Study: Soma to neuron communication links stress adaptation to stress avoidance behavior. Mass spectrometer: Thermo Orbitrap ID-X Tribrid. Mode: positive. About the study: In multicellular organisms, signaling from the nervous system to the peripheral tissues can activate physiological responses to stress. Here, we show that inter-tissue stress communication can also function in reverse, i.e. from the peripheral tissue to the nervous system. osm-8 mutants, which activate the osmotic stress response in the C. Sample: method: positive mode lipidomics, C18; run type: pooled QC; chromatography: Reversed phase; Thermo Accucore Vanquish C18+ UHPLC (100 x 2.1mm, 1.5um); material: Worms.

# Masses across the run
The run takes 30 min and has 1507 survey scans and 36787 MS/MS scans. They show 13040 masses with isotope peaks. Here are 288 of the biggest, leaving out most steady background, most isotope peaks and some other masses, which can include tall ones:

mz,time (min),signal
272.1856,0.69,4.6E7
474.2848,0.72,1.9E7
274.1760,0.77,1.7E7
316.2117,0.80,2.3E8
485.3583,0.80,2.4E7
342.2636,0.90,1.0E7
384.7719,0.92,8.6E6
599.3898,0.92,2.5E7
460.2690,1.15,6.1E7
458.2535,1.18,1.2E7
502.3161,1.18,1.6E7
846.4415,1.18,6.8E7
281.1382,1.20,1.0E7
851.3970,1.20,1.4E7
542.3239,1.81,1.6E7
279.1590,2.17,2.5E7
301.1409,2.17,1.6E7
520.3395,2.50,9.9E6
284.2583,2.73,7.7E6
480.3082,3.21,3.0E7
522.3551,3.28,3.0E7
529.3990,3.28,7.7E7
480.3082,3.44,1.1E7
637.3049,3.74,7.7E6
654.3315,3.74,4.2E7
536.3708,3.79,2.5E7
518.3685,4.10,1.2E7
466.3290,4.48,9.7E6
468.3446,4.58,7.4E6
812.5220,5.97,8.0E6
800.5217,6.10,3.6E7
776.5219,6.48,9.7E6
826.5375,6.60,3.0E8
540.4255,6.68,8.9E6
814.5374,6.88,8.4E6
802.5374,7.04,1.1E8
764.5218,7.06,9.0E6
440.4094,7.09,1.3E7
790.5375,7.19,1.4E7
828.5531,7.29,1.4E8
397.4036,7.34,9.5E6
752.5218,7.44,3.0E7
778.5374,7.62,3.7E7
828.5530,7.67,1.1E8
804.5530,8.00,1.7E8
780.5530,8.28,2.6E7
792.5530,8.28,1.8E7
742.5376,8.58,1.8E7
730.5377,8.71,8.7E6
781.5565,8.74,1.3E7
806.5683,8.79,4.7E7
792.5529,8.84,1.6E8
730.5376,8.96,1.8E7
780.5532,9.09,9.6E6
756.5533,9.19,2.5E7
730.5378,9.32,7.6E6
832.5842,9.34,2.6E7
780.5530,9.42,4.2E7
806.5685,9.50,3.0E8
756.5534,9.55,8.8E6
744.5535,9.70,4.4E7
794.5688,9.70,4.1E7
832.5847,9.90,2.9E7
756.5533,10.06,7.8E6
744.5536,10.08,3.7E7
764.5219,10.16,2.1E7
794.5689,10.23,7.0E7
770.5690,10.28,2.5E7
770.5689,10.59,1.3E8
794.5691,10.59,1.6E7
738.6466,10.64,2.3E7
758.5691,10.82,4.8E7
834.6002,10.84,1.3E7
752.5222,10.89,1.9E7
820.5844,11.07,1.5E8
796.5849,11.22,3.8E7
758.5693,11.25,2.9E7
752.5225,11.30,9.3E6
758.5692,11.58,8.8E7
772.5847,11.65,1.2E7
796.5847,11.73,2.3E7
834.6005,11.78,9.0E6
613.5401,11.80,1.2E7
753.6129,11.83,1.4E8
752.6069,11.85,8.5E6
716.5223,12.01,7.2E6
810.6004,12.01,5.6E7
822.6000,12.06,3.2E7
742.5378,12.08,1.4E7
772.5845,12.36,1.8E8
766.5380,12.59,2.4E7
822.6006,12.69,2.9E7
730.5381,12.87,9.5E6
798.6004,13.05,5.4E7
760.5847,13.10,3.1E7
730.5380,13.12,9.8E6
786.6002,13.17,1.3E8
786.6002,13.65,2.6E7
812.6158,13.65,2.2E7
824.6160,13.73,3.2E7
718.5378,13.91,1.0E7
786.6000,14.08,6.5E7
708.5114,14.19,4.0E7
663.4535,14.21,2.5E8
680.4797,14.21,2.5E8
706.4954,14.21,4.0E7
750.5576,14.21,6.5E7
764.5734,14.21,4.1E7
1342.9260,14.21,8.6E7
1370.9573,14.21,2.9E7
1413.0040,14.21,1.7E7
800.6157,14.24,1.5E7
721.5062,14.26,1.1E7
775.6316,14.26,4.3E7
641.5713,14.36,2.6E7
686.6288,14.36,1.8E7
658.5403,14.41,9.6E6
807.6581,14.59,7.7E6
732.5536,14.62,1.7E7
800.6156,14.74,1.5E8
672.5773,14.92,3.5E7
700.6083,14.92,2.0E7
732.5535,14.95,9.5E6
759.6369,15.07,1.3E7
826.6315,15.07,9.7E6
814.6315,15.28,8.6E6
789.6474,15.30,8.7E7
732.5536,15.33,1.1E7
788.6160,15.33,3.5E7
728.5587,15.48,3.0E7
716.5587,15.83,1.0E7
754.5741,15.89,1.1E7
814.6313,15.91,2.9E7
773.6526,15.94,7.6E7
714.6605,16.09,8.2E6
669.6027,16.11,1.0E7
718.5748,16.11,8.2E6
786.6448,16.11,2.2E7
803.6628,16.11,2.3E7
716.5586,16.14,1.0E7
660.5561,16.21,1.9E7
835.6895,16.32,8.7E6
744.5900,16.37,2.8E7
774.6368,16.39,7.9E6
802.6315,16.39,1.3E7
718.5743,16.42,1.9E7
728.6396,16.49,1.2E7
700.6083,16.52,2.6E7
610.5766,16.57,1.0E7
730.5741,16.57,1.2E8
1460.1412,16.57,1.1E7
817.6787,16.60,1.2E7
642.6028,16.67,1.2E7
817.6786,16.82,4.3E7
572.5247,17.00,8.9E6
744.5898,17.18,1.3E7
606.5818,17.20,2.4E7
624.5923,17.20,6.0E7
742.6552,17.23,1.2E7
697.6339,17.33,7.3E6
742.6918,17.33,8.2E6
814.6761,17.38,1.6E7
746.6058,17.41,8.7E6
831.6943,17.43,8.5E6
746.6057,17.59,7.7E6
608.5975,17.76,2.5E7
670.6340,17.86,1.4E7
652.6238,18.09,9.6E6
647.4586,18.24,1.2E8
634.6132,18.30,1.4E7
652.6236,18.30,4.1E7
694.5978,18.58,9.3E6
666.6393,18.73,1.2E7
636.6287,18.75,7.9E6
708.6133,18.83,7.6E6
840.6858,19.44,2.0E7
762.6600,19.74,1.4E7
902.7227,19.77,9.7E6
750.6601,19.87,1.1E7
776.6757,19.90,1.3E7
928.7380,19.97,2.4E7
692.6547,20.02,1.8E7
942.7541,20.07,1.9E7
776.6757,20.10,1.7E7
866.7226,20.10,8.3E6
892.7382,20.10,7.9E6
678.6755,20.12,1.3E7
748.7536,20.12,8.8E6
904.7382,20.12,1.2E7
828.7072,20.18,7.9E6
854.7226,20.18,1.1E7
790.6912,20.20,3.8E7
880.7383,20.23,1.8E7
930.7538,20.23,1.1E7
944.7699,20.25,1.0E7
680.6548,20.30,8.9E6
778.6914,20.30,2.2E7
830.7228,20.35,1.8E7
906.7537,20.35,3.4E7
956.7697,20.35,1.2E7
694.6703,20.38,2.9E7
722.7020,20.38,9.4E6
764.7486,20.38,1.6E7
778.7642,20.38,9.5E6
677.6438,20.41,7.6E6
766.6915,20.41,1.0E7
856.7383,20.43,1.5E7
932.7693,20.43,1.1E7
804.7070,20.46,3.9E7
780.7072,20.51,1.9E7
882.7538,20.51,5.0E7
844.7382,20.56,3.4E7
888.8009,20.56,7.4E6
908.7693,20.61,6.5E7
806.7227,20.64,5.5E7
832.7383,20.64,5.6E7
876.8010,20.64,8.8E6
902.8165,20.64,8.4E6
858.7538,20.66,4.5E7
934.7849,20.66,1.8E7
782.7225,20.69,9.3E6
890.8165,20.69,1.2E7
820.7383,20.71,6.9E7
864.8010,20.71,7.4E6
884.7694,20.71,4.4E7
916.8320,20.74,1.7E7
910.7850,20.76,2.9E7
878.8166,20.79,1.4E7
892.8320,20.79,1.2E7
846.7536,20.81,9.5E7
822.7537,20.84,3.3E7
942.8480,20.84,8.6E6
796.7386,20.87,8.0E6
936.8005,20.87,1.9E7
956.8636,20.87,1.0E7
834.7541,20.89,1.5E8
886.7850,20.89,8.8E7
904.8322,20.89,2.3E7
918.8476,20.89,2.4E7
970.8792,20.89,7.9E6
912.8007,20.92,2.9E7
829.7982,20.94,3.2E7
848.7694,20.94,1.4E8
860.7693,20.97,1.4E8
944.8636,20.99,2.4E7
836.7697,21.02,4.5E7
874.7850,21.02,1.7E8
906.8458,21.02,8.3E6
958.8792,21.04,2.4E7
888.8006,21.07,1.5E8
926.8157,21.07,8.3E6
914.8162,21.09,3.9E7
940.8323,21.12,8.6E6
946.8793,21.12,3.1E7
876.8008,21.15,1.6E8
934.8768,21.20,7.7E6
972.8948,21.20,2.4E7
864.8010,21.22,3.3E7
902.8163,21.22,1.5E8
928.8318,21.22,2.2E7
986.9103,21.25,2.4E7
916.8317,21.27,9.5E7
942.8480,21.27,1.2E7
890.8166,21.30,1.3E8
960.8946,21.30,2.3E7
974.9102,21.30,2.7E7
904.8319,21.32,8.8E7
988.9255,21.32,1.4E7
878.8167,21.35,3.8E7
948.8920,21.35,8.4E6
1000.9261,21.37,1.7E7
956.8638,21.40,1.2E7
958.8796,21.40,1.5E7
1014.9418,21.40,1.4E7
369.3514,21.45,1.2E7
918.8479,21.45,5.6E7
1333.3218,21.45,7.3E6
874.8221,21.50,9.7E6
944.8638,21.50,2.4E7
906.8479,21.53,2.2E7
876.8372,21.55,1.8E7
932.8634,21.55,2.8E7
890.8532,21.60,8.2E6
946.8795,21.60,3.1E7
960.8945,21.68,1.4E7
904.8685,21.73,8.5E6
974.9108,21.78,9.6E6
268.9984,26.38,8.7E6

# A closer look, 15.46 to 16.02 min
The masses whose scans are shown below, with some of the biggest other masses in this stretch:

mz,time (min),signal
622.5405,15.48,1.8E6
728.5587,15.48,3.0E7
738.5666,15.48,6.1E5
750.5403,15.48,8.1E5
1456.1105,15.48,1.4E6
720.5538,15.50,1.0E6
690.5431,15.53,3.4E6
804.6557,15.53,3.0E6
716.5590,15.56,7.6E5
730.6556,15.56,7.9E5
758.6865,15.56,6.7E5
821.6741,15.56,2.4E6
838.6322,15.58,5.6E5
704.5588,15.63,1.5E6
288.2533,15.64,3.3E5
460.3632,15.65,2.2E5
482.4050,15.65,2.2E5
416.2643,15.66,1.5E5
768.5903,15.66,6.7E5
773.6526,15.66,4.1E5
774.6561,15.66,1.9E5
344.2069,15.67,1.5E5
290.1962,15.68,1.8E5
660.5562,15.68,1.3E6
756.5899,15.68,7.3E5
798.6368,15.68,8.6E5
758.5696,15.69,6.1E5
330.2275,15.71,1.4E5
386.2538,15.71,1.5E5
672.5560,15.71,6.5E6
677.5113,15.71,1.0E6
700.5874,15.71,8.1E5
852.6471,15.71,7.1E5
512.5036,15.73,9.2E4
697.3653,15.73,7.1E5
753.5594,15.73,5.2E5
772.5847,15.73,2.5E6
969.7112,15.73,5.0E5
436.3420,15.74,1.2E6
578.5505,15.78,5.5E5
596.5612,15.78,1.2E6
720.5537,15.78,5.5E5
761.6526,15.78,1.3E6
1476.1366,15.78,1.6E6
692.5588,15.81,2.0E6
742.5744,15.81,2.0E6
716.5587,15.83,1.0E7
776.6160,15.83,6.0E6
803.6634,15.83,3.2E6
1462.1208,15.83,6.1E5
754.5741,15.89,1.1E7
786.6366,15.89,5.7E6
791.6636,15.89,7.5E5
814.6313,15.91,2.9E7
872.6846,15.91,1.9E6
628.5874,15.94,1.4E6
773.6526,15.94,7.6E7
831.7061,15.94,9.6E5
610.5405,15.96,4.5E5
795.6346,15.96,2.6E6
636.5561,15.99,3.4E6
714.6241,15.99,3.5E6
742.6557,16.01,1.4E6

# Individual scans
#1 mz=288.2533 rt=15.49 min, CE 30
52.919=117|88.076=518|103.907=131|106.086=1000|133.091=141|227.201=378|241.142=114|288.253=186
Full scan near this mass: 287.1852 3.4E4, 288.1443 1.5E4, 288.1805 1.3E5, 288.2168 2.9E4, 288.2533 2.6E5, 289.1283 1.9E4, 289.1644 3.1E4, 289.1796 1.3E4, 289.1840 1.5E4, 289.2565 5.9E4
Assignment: [M+H]+ of C16H33NO3: Lauryl diethanolamide, CCCCCCCCCCCC(=O)N(CCO)CCO, or an isomer much like it. Class: Fatty Acyls.
Peak formulas, by exact mass:
- 88.076 C4H10NO+
- 106.086 C4H12NO2+
- 227.201 C14H27O2+ loss of C2H7NO
- 288.253 precursor
Possible structures for C16H33NO3 [M+H]+ (probability):
- Lauryl diethanolamide, CCCCCCCCCCCC(=O)N(CCO)CCO: 16%
- not listed: 84%

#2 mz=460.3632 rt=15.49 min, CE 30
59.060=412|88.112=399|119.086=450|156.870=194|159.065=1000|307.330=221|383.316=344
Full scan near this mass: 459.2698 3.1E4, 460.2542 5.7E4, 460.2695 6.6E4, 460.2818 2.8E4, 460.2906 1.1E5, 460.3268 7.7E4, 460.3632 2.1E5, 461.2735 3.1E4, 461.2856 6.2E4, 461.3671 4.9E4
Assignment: Ion formula C25H50NO6+; adduct and structure open.
Peak formulas, by exact mass:
- 119.086 C9H11+
- 159.065 C7H11O4+

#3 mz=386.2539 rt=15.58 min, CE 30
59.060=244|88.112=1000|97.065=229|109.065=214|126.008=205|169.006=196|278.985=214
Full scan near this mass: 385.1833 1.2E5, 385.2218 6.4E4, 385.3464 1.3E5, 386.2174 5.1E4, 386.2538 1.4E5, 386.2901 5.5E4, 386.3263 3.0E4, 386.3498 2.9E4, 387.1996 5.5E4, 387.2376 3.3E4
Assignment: Tentative composition C20H36NO6+. A better scan would help confirm this. The spectrum may be mixed.
Peak formulas, by exact mass:
- 88.112 C5H14N+
- 97.065 C6H9O+
- 109.065 C7H9O+

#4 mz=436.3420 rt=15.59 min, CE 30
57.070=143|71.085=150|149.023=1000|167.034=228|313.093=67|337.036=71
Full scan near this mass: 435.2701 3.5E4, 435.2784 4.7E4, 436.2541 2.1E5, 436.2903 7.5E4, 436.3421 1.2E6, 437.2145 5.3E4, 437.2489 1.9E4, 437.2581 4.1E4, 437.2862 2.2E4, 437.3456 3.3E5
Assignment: Likely formula C26H42O4 ([M+NH4]+, ion C26H46NO4+). Class: Benzene and substituted derivatives.
Peak formulas, by exact mass:
- 57.070 C4H9+
- 71.085 C5H11+
- 149.023 C8H5O3+
- 167.034 C8H7O4+
Possible structures for C26H42O4 [M+NH4]+ (probability):
- Dinonyl phthalate, CCCCCCCCCOC(=O)c1ccccc1C(=O)OCCCCCCCCC: 11%
- Octyl decyl phthalate, CCCCCCCCCCOC(=O)c1ccccc1C(=O)OCCCCCCCC: 5%
- 1-O-heptyl 2-O-undecyl benzene-1,2-dicarboxylate, CCCCCCCCCCCOC(=O)c1ccccc1C(=O)OCCCCCCC: 4%
- bis(2-ethylheptyl) benzene-1,2-dicarboxylate, CCCCCC(CC)COC(=O)c1ccccc1C(=O)OCC(CC)CCCCC: 3%
- not listed: 77%

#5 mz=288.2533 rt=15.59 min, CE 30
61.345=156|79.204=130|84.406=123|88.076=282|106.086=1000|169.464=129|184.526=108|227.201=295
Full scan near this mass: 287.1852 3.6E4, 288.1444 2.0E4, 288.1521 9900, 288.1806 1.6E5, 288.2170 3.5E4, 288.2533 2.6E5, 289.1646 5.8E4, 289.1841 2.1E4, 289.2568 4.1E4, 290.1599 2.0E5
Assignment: [M+H]+ of C16H33NO3: Lauryl diethanolamide, CCCCCCCCCCCC(=O)N(CCO)CCO, or an isomer much like it. Class: Fatty Acyls.
Peak formulas, by exact mass:
- 88.076 C4H10NO+
- 106.086 C4H12NO2+
- 227.201 C14H27O2+ loss of C2H7NO
Possible structures for C16H33NO3 [M+H]+ (probability):
- Lauryl diethanolamide, CCCCCCCCCCCC(=O)N(CCO)CCO: 16%
- not listed: 84%

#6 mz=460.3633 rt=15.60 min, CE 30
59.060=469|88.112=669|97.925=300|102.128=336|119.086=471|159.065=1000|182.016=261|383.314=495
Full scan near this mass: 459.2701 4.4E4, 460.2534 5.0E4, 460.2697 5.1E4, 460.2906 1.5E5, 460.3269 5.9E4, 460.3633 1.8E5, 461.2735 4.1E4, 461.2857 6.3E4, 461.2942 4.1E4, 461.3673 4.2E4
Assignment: Ion formula C25H50NO6+; adduct and structure open. Class: Glycerolipids.
Peak formulas, by exact mass:
- 119.086 C9H11+
- 159.065 C7H11O4+
- 383.314 C23H43O4+ loss of C2H7NO2

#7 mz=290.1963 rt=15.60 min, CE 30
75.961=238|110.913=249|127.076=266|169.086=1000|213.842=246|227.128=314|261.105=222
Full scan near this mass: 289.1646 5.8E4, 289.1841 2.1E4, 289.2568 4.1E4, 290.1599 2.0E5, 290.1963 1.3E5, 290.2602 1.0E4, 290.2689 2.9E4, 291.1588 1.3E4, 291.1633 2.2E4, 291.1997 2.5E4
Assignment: Tentative composition C14H28NO5+. The call may need more than this one scan. Much of the strong signal is not assigned to this ion. The spectrum may be mixed.

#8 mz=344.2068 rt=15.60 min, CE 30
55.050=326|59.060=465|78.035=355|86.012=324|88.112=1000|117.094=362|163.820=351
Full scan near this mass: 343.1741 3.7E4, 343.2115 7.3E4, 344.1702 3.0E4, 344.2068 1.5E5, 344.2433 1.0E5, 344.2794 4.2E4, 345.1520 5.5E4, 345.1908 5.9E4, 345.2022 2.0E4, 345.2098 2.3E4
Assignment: Tentative composition C17H30NO6+. This ion alone may not settle the call. Much of the strong signal is not assigned to this ion. The spectrum may be mixed.

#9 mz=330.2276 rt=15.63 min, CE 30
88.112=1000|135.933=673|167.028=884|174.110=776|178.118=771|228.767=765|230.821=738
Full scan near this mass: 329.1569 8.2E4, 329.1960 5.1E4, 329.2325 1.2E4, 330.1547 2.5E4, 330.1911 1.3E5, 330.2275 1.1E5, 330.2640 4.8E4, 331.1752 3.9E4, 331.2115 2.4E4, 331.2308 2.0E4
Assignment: Tentative composition C17H32NO5+. Much of the strong signal is not assigned to this ion. The spectrum may be mixed.

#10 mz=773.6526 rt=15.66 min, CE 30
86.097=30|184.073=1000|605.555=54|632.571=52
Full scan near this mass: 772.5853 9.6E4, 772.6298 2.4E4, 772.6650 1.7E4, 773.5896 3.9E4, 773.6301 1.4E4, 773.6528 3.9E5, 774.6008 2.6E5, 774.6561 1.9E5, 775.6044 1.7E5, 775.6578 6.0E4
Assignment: Fragments are those of a sphingomyelin. Mass fits SM 39:1;O2, C44H89N2O6P, as [M+H]+.
Peak formulas, by exact mass:
- 184.073 C5H15NO4P+
- 632.571 C37H79NO4P+

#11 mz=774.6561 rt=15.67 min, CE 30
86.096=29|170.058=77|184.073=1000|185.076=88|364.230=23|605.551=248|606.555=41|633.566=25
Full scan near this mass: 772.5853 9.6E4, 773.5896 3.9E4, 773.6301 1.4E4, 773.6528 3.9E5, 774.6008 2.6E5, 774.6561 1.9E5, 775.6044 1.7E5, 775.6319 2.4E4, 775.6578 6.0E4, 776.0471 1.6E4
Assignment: Likely the lipid SM 39:1;O2 (C44H89N2O6P, [M+H]+). What was isolated is the M+1 isotope of that ion. The spectrum may be mixed.

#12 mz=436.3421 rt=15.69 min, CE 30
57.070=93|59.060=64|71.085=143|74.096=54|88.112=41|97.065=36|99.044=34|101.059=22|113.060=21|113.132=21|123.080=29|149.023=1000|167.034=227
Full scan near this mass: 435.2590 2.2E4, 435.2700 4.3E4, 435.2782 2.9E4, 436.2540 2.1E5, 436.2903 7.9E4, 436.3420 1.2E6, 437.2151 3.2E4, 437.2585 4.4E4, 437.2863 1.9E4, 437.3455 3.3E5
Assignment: Likely formula C26H42O4 ([M+NH4]+, ion C26H46NO4+).
Peak formulas, by exact mass:
- 57.070 C4H9+
- 71.085 C5H11+
- 149.023 C8H5O3+
- 167.034 C8H7O4+

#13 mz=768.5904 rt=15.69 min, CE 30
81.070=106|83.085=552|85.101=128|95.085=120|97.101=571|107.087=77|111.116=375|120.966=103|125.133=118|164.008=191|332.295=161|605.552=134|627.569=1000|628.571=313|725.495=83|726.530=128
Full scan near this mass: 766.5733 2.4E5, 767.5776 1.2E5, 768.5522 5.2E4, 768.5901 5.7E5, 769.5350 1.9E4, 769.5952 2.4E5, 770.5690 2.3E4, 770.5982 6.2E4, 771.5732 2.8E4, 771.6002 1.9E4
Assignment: Ion formula C44H83NO7P+; adduct and structure open. Class: Glycerophospholipids.
Peak formulas, by exact mass:
- 81.070 C6H9+
- 83.085 C6H11+
- 85.101 C6H13+
- 95.085 C7H11+
- 97.101 C7H13+
- 111.116 C8H15+
- 332.295 C22H38NO+
- 605.552 C42H71NO+•
- 627.569 C42H75O3+

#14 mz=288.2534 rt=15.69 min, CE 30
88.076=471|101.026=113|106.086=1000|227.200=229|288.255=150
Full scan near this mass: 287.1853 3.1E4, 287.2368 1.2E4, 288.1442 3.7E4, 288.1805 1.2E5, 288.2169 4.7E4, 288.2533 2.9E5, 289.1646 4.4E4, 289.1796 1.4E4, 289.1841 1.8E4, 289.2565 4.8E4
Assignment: [M+H]+ of C16H33NO3: Lauryl diethanolamide, CCCCCCCCCCCC(=O)N(CCO)CCO, or an isomer much like it. Class: Fatty Acyls.
Peak formulas, by exact mass:
- 88.076 C4H10NO+
- 106.086 C4H12NO2+
- 227.200 C14H27O2+ loss of C2H7NO
- 288.255 precursor
Possible structures for C16H33NO3 [M+H]+ (probability):
- Lauryl diethanolamide, CCCCCCCCCCCC(=O)N(CCO)CCO: 16%
- not listed: 84%

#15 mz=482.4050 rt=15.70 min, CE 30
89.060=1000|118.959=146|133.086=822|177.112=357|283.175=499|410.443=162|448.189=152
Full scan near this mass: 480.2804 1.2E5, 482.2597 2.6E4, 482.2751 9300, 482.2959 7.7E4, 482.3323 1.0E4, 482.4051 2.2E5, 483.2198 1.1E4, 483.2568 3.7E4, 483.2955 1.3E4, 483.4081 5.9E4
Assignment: Likely formula C25H52O7 ([M+NH4]+, ion C25H56NO7+). Class: Organooxygen compounds.
Peak formulas, by exact mass:
- 283.175 C12H27O7+
Possible structures for C25H52O7 [M+NH4]+ (probability):
- CCCCCCCCCCCCCOCCOCCOCCOCCOCCOCCO: 28%
- CCCCCCCCCCCC(C)OCCOCCOCCOCCOCCOCCO (in silico): 6%
- not listed: 66%

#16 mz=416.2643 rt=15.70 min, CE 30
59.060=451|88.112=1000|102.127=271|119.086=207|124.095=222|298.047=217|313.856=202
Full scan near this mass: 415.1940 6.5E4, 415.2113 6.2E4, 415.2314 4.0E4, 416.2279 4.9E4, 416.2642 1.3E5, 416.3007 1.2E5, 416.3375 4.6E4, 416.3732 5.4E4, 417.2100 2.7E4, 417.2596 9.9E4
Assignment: Small ions: 102.127 C6H16N+, 88.112 C5H14N+, 59.060 C2H7N2+. Formula: undetermined. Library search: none. The spectrum may be mixed.

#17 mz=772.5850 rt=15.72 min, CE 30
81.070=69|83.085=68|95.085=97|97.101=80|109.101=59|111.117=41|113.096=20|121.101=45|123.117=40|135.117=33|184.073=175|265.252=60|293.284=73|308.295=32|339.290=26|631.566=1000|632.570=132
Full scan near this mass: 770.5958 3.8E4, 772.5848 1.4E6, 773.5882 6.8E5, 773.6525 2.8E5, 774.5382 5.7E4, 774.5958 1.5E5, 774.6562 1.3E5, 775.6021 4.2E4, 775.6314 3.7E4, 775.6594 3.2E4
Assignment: Ion formula C43H83NO8P+; adduct and structure open. Class: Glycerophospholipids.
Peak formulas, by exact mass:
- 81.070 C6H9+
- 83.085 C6H11+
- 95.085 C7H11+
- 97.101 C7H13+
- 109.101 C8H13+
- 111.117 C8H15+
- 121.101 C9H13+
- 123.117 C9H15+
- 184.073 C5H15NO4P+
- 265.252 C18H33O+
- 293.284 C20H37O+
- 631.566 C41H75O4+

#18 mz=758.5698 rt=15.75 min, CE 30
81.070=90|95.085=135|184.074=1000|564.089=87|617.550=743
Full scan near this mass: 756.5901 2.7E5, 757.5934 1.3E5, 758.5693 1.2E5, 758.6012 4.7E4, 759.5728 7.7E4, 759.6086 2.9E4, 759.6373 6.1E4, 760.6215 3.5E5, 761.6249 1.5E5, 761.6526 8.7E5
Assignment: Ion formula C42H81NO8P+; adduct and structure open. Class: Glycerophospholipids.
Peak formulas, by exact mass:
- 81.070 C6H9+
- 95.085 C7H11+
- 184.074 C5H15NO4P+
- 617.550 C40H73O4+

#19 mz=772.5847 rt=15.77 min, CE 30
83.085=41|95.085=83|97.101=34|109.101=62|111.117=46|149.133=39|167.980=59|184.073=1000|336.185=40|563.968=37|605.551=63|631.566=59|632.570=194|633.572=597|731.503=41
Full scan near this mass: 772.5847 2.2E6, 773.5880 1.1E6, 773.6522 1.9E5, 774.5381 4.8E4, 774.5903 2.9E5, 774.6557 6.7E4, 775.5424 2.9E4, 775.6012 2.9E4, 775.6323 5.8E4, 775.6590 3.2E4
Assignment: Ion formula C43H83NO8P+; adduct and structure open.
Peak formulas, by exact mass:
- 83.085 C6H11+
- 95.085 C7H11+
- 109.101 C8H13+
- 111.117 C8H15+
- 184.073 C5H15NO4P+
- 631.566 C41H75O4+

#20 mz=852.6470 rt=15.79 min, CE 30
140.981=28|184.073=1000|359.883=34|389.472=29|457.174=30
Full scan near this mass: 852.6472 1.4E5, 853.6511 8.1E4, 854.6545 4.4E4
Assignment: Ion formula C49H91NO8P+; adduct and structure open. Class: Glycerophospholipids.
Peak formulas, by exact mass:
- 184.073 C5H15NO4P+

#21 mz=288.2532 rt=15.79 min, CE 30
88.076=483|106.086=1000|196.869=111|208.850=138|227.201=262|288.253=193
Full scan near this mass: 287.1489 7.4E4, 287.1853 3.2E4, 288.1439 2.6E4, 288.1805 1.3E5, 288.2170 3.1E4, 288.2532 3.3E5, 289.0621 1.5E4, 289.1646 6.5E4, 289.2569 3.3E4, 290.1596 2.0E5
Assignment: [M+H]+ of C16H33NO3: Lauryl diethanolamide, CCCCCCCCCCCC(=O)N(CCO)CCO, or an isomer much like it. Class: Fatty Acyls.
Peak formulas, by exact mass:
- 88.076 C4H10NO+
- 106.086 C4H12NO2+
- 227.201 C14H27O2+ loss of C2H7NO
- 288.253 precursor
Possible structures for C16H33NO3 [M+H]+ (probability):
- Lauryl diethanolamide, CCCCCCCCCCCC(=O)N(CCO)CCO: 16%
- not listed: 84%

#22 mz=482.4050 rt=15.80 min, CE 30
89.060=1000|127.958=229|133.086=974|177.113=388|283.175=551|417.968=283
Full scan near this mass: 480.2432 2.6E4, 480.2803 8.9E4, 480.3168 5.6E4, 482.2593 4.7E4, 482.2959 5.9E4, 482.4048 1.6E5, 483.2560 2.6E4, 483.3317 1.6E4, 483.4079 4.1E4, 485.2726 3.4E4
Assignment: Likely formula C25H52O7 ([M+NH4]+, ion C25H56NO7+).
Peak formulas, by exact mass:
- 283.175 C12H27O7+
Possible structures for C25H52O7 [M+NH4]+ (probability):
- CCCCCCCCCCCCCOCCOCCOCCOCCOCCOCCO: 28%
- CCCCCCCCCCCC(C)OCCOCCOCCOCCOCCOCCO (in silico): 6%
- not listed: 66%

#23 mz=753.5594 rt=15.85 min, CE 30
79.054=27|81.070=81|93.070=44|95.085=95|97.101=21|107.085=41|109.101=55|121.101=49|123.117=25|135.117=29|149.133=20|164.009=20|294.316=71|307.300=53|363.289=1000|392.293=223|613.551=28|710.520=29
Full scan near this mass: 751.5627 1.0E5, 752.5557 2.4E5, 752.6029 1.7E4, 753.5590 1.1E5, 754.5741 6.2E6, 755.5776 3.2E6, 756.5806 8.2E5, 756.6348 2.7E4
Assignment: A weak lead: PE O-36:2, C41H80NO7P, [M+Na]+. What was isolated is the M+1 isotope of that ion.

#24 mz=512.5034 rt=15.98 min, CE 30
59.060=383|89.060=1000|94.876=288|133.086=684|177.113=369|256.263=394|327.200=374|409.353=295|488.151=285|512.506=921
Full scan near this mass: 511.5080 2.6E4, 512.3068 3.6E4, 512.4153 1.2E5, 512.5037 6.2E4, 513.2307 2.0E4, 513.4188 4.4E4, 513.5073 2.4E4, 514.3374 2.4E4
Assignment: Tentative composition C32H66NO3+. The call may need more than this one scan. The spectrum may be mixed.
Peak formulas, by exact mass:
- 256.263 C16H34NO+
- 512.506 precursor

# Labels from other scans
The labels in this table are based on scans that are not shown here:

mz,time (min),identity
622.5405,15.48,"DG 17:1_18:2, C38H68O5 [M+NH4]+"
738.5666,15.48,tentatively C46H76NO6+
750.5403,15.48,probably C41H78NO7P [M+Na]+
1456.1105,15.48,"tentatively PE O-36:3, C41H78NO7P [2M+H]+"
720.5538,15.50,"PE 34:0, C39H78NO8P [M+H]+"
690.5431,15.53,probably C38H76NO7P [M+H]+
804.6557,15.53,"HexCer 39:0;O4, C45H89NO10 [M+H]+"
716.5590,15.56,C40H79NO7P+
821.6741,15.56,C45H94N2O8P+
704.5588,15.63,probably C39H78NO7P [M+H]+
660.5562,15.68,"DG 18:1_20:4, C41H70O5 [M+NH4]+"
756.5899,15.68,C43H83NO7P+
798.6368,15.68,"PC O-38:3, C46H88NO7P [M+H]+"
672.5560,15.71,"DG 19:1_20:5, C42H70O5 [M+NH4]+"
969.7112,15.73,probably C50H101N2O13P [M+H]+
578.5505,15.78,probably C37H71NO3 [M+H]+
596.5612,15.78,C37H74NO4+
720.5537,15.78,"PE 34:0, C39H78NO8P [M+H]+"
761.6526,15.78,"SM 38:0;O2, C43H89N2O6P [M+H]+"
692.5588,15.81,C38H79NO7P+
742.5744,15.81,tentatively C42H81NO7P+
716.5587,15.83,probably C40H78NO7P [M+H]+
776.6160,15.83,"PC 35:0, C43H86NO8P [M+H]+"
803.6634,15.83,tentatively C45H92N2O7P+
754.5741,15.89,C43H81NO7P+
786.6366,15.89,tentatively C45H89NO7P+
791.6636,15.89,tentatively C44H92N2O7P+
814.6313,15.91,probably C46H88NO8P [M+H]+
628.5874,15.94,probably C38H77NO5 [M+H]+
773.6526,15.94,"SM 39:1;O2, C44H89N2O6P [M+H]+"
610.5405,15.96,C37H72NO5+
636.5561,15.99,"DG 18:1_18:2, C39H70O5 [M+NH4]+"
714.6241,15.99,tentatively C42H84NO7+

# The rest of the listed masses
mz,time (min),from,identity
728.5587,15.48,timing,probably [M+H]+ of the molecule that gives 1456.1105 (tentatively PE O-36:3)
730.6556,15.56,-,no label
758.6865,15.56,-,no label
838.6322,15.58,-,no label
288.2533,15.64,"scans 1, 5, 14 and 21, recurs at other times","Lauryl diethanolamide or an isomer, C16H33NO3 [M+H]+, usually a lab contaminant (perhaps background, or a peak's tail)"
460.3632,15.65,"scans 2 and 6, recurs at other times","C25H50NO6+ (perhaps background, or a peak's tail)"
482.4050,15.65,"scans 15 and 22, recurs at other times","probably C25H52O7 [M+NH4]+ (perhaps background, or a peak's tail)"
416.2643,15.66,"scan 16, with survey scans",probably an isotope peak of 413.2661
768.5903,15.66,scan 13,C44H83NO7P+
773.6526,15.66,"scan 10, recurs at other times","SM 39:1;O2, C44H89N2O6P [M+H]+ (perhaps background, or a peak's tail)"
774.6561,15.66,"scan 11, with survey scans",probably an isotope peak of 773.6526
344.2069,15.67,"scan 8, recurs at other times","tentatively C17H30NO6+ (the spectrum may be mixed) (perhaps background, or a peak's tail)"
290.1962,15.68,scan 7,tentatively C14H28NO5+ (the spectrum may be mixed)
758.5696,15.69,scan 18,C42H81NO8P+
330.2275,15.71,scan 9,tentatively C17H32NO5+ (the spectrum may be mixed)
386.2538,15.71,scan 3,tentatively C20H36NO6+ (the spectrum may be mixed)
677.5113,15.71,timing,probably [M+Na]+ of the molecule that gives 672.5560 (DG 19:1_20:5)
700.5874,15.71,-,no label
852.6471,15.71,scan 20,C49H91NO8P+
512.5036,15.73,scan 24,tentatively C32H66NO3+ (the spectrum may be mixed)
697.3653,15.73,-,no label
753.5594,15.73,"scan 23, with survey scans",probably an isotope peak of 752.5558
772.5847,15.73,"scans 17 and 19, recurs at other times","C43H83NO8P+ (perhaps background, or a peak's tail)"
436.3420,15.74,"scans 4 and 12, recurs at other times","probably C26H42O4 [M+NH4]+ (perhaps background, or a peak's tail)"
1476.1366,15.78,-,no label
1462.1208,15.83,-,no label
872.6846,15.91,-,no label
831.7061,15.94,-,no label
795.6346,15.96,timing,probably [M+Na]+ of the molecule that gives 773.6526 (SM 39:1;O2)
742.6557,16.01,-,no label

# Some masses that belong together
- At 15.48 min, 2 masses probably come from one molecule, tentatively PE O-36:3 (C41H78NO7P): 1456.1105 [2M+H]+ and 728.5587 [M+H]+.
- At 15.71 min, 2 masses probably come from one molecule, DG 19:1_20:5 (C42H70O5): 672.5560 [M+NH4]+ and 677.5113 [M+Na]+.
- At 15.94 min, 2 masses probably come from one molecule, SM 39:1;O2 (C44H89N2O6P): 773.6526 [M+H]+ and 795.6346 [M+Na]+.